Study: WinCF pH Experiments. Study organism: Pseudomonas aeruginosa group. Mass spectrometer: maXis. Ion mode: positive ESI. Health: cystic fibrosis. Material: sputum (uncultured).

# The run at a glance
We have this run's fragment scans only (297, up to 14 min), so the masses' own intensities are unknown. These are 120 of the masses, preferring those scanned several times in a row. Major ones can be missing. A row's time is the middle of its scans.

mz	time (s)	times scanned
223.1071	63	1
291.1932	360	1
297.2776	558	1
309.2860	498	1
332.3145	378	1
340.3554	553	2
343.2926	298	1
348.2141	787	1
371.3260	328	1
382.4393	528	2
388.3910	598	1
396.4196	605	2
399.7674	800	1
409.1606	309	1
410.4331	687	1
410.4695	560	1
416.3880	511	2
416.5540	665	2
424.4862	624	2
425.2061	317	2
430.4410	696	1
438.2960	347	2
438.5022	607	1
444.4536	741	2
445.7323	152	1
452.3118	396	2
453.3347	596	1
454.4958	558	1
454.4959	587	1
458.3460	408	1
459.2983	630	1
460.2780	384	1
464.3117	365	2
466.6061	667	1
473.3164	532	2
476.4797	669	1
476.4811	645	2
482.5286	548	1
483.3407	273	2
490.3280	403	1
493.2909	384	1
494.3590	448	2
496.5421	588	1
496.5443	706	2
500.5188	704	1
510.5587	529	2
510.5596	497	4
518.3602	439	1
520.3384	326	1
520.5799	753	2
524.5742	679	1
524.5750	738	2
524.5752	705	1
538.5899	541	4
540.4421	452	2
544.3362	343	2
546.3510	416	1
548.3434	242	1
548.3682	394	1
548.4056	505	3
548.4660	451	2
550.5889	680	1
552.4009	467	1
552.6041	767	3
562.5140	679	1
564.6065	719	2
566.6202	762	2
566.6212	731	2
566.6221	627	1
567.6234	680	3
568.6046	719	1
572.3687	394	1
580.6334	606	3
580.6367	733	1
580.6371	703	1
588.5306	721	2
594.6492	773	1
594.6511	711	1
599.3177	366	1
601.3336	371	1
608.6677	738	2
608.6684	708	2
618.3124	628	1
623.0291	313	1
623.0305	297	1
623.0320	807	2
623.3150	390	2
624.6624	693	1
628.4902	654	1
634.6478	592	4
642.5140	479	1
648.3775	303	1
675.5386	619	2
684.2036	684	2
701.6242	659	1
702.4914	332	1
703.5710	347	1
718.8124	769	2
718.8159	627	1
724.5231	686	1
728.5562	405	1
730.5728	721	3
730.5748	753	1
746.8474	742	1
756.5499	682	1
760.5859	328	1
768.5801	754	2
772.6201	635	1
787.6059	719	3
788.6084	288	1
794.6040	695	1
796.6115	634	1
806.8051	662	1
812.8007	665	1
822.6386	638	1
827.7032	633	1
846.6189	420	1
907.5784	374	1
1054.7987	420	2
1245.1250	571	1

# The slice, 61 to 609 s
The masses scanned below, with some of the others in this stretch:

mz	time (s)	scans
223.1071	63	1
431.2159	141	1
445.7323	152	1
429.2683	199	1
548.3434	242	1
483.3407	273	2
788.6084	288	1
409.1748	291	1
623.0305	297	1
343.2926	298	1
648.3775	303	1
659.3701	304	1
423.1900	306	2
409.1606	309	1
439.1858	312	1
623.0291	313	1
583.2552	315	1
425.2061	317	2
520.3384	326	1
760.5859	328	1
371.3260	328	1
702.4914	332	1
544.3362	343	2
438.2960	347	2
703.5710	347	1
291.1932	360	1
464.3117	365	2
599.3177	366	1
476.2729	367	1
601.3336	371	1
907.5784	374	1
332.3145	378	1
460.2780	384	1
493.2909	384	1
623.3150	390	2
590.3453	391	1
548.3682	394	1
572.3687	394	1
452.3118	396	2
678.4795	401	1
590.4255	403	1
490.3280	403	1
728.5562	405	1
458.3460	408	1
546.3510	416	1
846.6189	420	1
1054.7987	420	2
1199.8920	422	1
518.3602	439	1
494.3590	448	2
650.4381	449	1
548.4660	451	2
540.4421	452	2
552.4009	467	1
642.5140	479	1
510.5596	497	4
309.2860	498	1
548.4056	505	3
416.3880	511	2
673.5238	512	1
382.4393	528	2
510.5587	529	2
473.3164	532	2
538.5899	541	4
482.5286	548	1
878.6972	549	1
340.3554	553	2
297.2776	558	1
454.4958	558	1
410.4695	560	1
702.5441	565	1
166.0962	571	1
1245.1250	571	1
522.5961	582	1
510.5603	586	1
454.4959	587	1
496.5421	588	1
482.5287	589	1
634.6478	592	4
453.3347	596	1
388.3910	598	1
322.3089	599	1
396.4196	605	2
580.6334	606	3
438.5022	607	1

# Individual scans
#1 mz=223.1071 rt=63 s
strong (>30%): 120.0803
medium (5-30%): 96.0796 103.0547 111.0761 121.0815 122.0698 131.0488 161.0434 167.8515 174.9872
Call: Likely formula C11H14N2O3 ([M+H]+, ion C11H15N2O3+). (p = 0.85). Class: Carboxylic acids and derivatives.
Assigned peaks: 96.0796: C6H10N+ | 103.0547: C8H7+ | 120.0803: C8H10N+ | 131.0488: C9H7O+

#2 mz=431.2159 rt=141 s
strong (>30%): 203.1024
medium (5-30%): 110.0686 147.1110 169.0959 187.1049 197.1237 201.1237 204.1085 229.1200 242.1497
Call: Unknown.

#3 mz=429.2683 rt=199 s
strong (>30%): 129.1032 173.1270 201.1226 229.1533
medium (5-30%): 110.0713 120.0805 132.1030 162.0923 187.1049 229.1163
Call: By mass alone: 129.1032 C6H13N2O+, 120.0805 C8H10N+. Possible markers: 120.0805 (phenylalanine immonium).

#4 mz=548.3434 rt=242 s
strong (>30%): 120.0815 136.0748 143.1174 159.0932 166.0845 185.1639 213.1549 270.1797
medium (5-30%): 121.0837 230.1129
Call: Ion formula probably C28H46N5O6+. (p = 0.57).
Assigned peaks: 120.0815: C8H10N+ | 136.0748: C8H10NO+ | 143.1174: C7H15N2O+ | 166.0845: C7H10N4O+• | 185.1639: C10H21N2O+ | 230.1129: C9H16N3O4+ | 270.1797: C13H24N3O3+

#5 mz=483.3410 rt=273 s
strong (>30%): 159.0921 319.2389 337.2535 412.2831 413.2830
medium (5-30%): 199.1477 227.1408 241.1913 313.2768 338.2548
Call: Likely glycocholic acid, CC(CCC(=O)NCC(=O)O)C1CCC2C3C(O)CC4CC(O)CCC4(C)C3CC(O)C12C or a close isomer (C26H43NO6, [M+NH4]+).

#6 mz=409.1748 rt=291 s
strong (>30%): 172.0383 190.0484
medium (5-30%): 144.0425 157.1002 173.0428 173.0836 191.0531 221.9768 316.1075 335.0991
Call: Not annotated.

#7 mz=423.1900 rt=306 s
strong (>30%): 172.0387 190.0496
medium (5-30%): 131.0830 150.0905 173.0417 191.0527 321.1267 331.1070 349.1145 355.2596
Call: Ion formula probably C24H27N2O5+. (p = 0.54).
Assigned peaks: 150.0905: C9H12NO+ | 172.0387: C10H6NO2+ | 190.0496: C10H8NO3+

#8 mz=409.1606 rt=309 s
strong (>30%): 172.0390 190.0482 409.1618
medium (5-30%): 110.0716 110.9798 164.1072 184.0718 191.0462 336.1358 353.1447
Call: By mass alone: 164.1072 C10H14NO+.

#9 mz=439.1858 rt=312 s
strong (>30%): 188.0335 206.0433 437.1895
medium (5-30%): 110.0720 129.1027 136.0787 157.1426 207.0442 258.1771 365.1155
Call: By mass alone: 129.1027 C6H13N2O+.

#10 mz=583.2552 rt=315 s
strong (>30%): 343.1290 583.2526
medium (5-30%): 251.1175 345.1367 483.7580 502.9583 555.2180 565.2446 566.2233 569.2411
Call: Precursor loses H2O to 565.2446.

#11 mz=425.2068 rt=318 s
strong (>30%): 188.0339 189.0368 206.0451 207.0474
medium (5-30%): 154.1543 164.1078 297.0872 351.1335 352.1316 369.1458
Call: Precursor loses C4H8 to 369.1458. By mass alone: 164.1078 C10H14NO+.

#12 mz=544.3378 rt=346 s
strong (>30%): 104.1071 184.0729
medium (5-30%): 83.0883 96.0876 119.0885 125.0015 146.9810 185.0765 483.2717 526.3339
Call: Likely the lipid LPC 20:4 (C28H50NO7P, [M+H]+). (p = 0.71).
Assigned peaks: 104.1071: C5H14NO+ | 184.0729: C5H15NO4P+ | 483.2717: C25H42NO6P+•

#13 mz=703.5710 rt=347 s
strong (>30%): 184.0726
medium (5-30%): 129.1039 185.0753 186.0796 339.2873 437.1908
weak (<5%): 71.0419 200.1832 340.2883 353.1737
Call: SM 34:1;O2, C39H79N2O6P, [M+H]+; sphingomyelin by its class-specific fragments.
Assigned peaks: 184.0726: C5H15NO4P+ | 339.2873: C21H39O3+

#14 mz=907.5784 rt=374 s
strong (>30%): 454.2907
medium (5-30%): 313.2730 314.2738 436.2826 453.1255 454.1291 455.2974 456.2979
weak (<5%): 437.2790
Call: The ion is C42H89N2O14P2+. (p = 1.00).
Assigned peaks: 313.2730: C19H37O3+

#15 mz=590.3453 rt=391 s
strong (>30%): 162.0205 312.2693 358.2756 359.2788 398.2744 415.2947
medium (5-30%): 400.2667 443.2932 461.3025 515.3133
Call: Precursor loses C2H5NO2 to 515.3133, C5H7NO3 to 461.3025.

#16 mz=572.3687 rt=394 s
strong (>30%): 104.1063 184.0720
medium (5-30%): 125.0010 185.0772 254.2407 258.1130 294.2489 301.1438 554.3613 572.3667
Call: Level 3: LPC 22:4 | C30H54NO7P | [M+H]+.
Assigned peaks: 104.1063: C5H14NO+ | 184.0720: C5H15NO4P+ | 258.1130: C15H16NO3+ | 301.1438: C18H21O4+ | 554.3613: C30H53NO6P+ | 572.3667: precursor

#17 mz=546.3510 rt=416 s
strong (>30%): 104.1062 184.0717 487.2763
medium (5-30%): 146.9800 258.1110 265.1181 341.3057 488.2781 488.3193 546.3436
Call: Lipid LPC 18:0 (C26H54NO7P, [M+Na]+); chains and positions are not fixed. (p = 0.91).
Assigned peaks: 104.1062: C5H14NO+ | 341.3057: C21H41O3+ | 487.2763: C23H45NaO7P+

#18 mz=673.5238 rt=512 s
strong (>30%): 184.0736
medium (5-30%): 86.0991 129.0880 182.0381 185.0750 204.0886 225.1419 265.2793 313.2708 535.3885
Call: Ion formula probably C37H74N2O6P+. This scan alone may not settle the call. (p = 0.50).
Assigned peaks: 184.0736: C5H15NO4P+ | 535.3885: C27H56N2O6P+

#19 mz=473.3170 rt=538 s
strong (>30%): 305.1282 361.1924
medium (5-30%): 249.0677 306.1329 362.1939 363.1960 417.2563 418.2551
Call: Likely formula C29H45O3P ([M+H]+, ion C29H46O3P+). (p = 0.91). Class: Benzene and substituted derivatives.
Assigned peaks: 249.0677: C13H14O3P+ | 305.1282: C17H22O3P+ | 361.1924: C21H30O3P+ | 417.2563: C25H38O3P+
Chance of each structure for C29H45O3P [M+H]+: CC(C)(C)c1ccc(OP(C)(=O)Oc2ccc(C(C)(C)C)cc2C(C)(C)C)c(C(C)(C)C)c1: 25% | bis(2,4-ditert-butylphenyl) methyl phosphite, COP(Oc1ccc(C(C)(C)C)cc1C(C)(C)C)Oc1ccc(C(C)(C)C)cc1C(C)(C)C: 14% | Cc1cc(C(C)(C)C)c(OP(O)Oc2ccc(C(C)(C)C)cc2C(C)(C)C)c(C(C)(C)C)c1: 11% | something else: 50%

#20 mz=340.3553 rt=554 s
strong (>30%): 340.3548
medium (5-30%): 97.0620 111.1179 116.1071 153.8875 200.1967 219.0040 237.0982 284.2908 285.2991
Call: The ion is C22H46NO+. This scan alone may not settle the call.

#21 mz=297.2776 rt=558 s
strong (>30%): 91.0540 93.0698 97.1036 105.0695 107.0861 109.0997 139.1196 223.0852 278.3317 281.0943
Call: The ion is C19H37O2+. This scan alone may not settle the call. Some main peaks are unassigned, so the spectrum may be mixed.

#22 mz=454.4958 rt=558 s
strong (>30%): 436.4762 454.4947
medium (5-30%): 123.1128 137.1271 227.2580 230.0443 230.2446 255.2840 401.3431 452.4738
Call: Ion formula probably C30H64NO+. This scan alone may not settle the call. Some main peaks are unassigned, so the spectrum may be mixed.

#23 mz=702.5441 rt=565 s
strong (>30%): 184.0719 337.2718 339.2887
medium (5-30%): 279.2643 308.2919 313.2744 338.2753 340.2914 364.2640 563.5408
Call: The ion is C39H77NO7P+. (p = 0.99).
Assigned peaks: 313.2744: C19H37O3+ | 337.2718: C21H37O3+ | 339.2887: C21H39O3+ | 364.2640: C25H34NO+ | 563.5408: C37H71O3+

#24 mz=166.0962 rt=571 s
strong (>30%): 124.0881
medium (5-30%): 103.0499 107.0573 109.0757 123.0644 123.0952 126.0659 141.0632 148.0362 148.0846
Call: Ion formula probably C8H12N3O+. This scan alone may not settle the call.

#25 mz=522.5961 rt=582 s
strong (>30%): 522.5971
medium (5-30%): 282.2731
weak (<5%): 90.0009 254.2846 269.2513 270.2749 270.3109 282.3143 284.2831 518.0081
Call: Ion formula probably C36H76N+.

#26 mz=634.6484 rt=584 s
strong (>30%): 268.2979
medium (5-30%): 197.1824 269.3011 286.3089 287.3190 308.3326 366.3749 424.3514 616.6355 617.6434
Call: The ion is C42H84NO2+. (p = 0.97).
Assigned peaks: 268.2979: C18H38N+ | 286.3089: C18H40NO+ | 308.3326: C21H42N+ | 366.3749: C24H48NO+ | 616.6355: C42H82NO+

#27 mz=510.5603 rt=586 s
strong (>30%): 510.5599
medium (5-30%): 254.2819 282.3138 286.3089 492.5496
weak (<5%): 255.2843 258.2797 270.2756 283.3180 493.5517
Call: The ion is C34H72NO+.

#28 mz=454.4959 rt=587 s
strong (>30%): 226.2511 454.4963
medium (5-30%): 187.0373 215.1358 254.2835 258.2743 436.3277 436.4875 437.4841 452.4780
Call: Ion formula probably C30H64NO+. This scan alone may not settle the call.

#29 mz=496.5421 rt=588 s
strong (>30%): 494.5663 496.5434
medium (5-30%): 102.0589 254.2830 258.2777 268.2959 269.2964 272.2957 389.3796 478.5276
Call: Ion formula probably C33H70NO+. This scan alone may not settle the call.

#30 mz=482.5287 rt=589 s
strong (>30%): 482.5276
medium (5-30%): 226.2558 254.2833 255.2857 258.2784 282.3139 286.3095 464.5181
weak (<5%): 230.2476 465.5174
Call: Likely formula C32H67NO ([M+H]+, ion C32H68NO+). This scan alone may not settle the call. (p = 0.82).
Assigned peaks: 230.2476: C14H32NO+ | 254.2833: C17H36N+ | 258.2784: C16H36NO+ | 282.3139: C19H40N+ | 286.3095: C18H40NO+ | 464.5181: C32H66N+ | 482.5276: precursor
Chance of each structure for C32H67NO [M+H]+: N-hexadecylhexadecan-1-amine oxide, CCCCCCCCCCCCCCCC[NH+]([O-])CCCCCCCCCCCCCCCC: 24% | something else: 76%

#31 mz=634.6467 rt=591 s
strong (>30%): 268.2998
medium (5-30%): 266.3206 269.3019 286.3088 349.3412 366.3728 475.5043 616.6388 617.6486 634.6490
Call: Ion formula probably C42H84NO2+. (p = 0.79).
Assigned peaks: 268.2998: C18H38N+ | 286.3088: C18H40NO+ | 366.3728: C24H48NO+ | 616.6388: C42H82NO+ | 634.6490: precursor

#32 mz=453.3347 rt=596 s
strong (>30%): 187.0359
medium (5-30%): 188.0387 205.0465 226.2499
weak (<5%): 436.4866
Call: Ion formula probably C30H45O3+. This scan alone may not settle the call. Some main peaks are unassigned, so the spectrum may be mixed.

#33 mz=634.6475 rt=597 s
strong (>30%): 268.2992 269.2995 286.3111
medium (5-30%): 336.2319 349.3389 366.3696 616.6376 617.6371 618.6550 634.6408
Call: The ion is C42H84NO2+. (p = 0.92).
Assigned peaks: 268.2992: C18H38N+ | 286.3111: C18H40NO+ | 616.6376: C42H82NO+

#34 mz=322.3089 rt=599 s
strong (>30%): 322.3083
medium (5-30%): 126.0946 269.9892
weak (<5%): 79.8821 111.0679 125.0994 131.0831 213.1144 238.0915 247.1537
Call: No confident match or formula.

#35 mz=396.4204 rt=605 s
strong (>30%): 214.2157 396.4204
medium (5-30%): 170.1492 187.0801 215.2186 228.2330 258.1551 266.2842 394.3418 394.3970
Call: Ion formula probably C26H54NO+.

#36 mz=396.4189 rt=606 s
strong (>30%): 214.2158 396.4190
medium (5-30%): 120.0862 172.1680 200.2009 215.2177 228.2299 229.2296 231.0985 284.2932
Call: Likely formula C26H53NO ([M+H]+, ion C26H54NO+). (p = 0.81). Class: Fatty Acyls.
Assigned peaks: 200.2009: C12H26NO+ | 214.2158: C13H28NO+ | 284.2932: C18H38NO+ | 396.4190: precursor
Chance of each structure for C26H53NO [M+H]+: N-tridecyltridecanamide, CCCCCCCCCCCCCNC(=O)CCCCCCCCCCCC: 38% | N-tetradecyldodecanamide, CCCCCCCCCCCCCCNC(=O)CCCCCCCCCCC: 6% | 11-methyl-N-(11-methyldodecyl)dodecanamide, CC(C)CCCCCCCCCCNC(=O)CCCCCCCCCC(C)C: 3% | something else: 53%

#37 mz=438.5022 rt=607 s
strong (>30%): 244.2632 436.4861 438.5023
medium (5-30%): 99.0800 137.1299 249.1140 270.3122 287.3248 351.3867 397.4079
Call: Ion formula probably C30H64N+. This scan alone may not settle the call.

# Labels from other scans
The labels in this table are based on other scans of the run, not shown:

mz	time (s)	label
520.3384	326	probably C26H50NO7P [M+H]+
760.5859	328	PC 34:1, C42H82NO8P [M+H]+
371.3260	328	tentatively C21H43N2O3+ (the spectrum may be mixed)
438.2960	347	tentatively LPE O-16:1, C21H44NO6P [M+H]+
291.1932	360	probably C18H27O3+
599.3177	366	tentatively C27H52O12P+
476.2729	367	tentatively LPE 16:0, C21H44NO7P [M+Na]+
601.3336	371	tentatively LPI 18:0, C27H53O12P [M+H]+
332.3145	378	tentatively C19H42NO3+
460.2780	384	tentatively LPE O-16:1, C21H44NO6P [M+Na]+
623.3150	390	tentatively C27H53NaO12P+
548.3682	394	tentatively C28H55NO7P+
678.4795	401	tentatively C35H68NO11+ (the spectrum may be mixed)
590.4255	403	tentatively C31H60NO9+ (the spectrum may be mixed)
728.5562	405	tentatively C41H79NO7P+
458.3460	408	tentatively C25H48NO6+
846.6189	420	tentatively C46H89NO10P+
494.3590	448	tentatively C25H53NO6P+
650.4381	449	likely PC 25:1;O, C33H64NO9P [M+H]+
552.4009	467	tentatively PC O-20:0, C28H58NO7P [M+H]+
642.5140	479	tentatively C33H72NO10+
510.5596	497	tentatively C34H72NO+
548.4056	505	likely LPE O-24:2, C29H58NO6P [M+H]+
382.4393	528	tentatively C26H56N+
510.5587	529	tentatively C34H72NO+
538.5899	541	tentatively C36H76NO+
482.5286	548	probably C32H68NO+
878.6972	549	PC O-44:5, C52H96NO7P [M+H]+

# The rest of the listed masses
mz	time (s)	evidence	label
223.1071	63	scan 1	probably C11H14N2O3 [M+H]+
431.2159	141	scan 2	unlabelled
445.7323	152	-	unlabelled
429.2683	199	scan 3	unlabelled
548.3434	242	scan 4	tentatively C28H46N5O6+
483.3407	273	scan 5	likely glycocholic acid or an isomer, C26H43NO6 [M+NH4]+
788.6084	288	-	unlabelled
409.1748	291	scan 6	unlabelled
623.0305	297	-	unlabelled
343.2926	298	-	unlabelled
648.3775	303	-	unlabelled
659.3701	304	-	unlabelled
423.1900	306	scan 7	tentatively C24H27N2O5+
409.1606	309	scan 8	unlabelled
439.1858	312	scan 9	unlabelled
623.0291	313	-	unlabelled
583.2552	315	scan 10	unlabelled
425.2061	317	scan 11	unlabelled
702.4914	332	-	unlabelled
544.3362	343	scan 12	likely LPC 20:4, C28H50NO7P [M+H]+
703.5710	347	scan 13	SM 34:1;O2, C39H79N2O6P [M+H]+
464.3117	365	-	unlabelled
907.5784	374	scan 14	C42H89N2O14P2+
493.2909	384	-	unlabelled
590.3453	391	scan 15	unlabelled
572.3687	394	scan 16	LPC 22:4, C30H54NO7P [M+H]+
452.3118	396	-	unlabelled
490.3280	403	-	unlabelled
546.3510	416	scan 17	LPC 18:0, C26H54NO7P [M+Na]+
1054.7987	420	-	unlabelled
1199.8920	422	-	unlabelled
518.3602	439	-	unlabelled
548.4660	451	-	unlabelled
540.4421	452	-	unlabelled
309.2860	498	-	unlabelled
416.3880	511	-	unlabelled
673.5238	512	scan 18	tentatively C37H74N2O6P+
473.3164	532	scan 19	probably C29H45O3P [M+H]+
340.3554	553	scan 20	probably C22H46NO+
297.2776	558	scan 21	probably C19H37O2+ (the spectrum may be mixed)
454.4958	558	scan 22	tentatively C30H64NO+ (the spectrum may be mixed)
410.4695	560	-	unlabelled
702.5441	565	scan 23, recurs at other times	C39H77NO7P+ (perhaps background, or a peak's tail)
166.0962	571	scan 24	tentatively C8H12N3O+
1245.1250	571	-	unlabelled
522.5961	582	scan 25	tentatively C36H76N+
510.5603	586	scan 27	probably C34H72NO+
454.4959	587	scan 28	tentatively C30H64NO+
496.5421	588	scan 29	tentatively C33H70NO+
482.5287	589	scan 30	probably C32H67NO [M+H]+
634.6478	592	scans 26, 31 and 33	C42H84NO2+
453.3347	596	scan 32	tentatively C30H45O3+ (the spectrum may be mixed)
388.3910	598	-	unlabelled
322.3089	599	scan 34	unlabelled
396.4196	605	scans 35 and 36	probably C26H53NO [M+H]+
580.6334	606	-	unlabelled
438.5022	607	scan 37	tentatively C30H64N+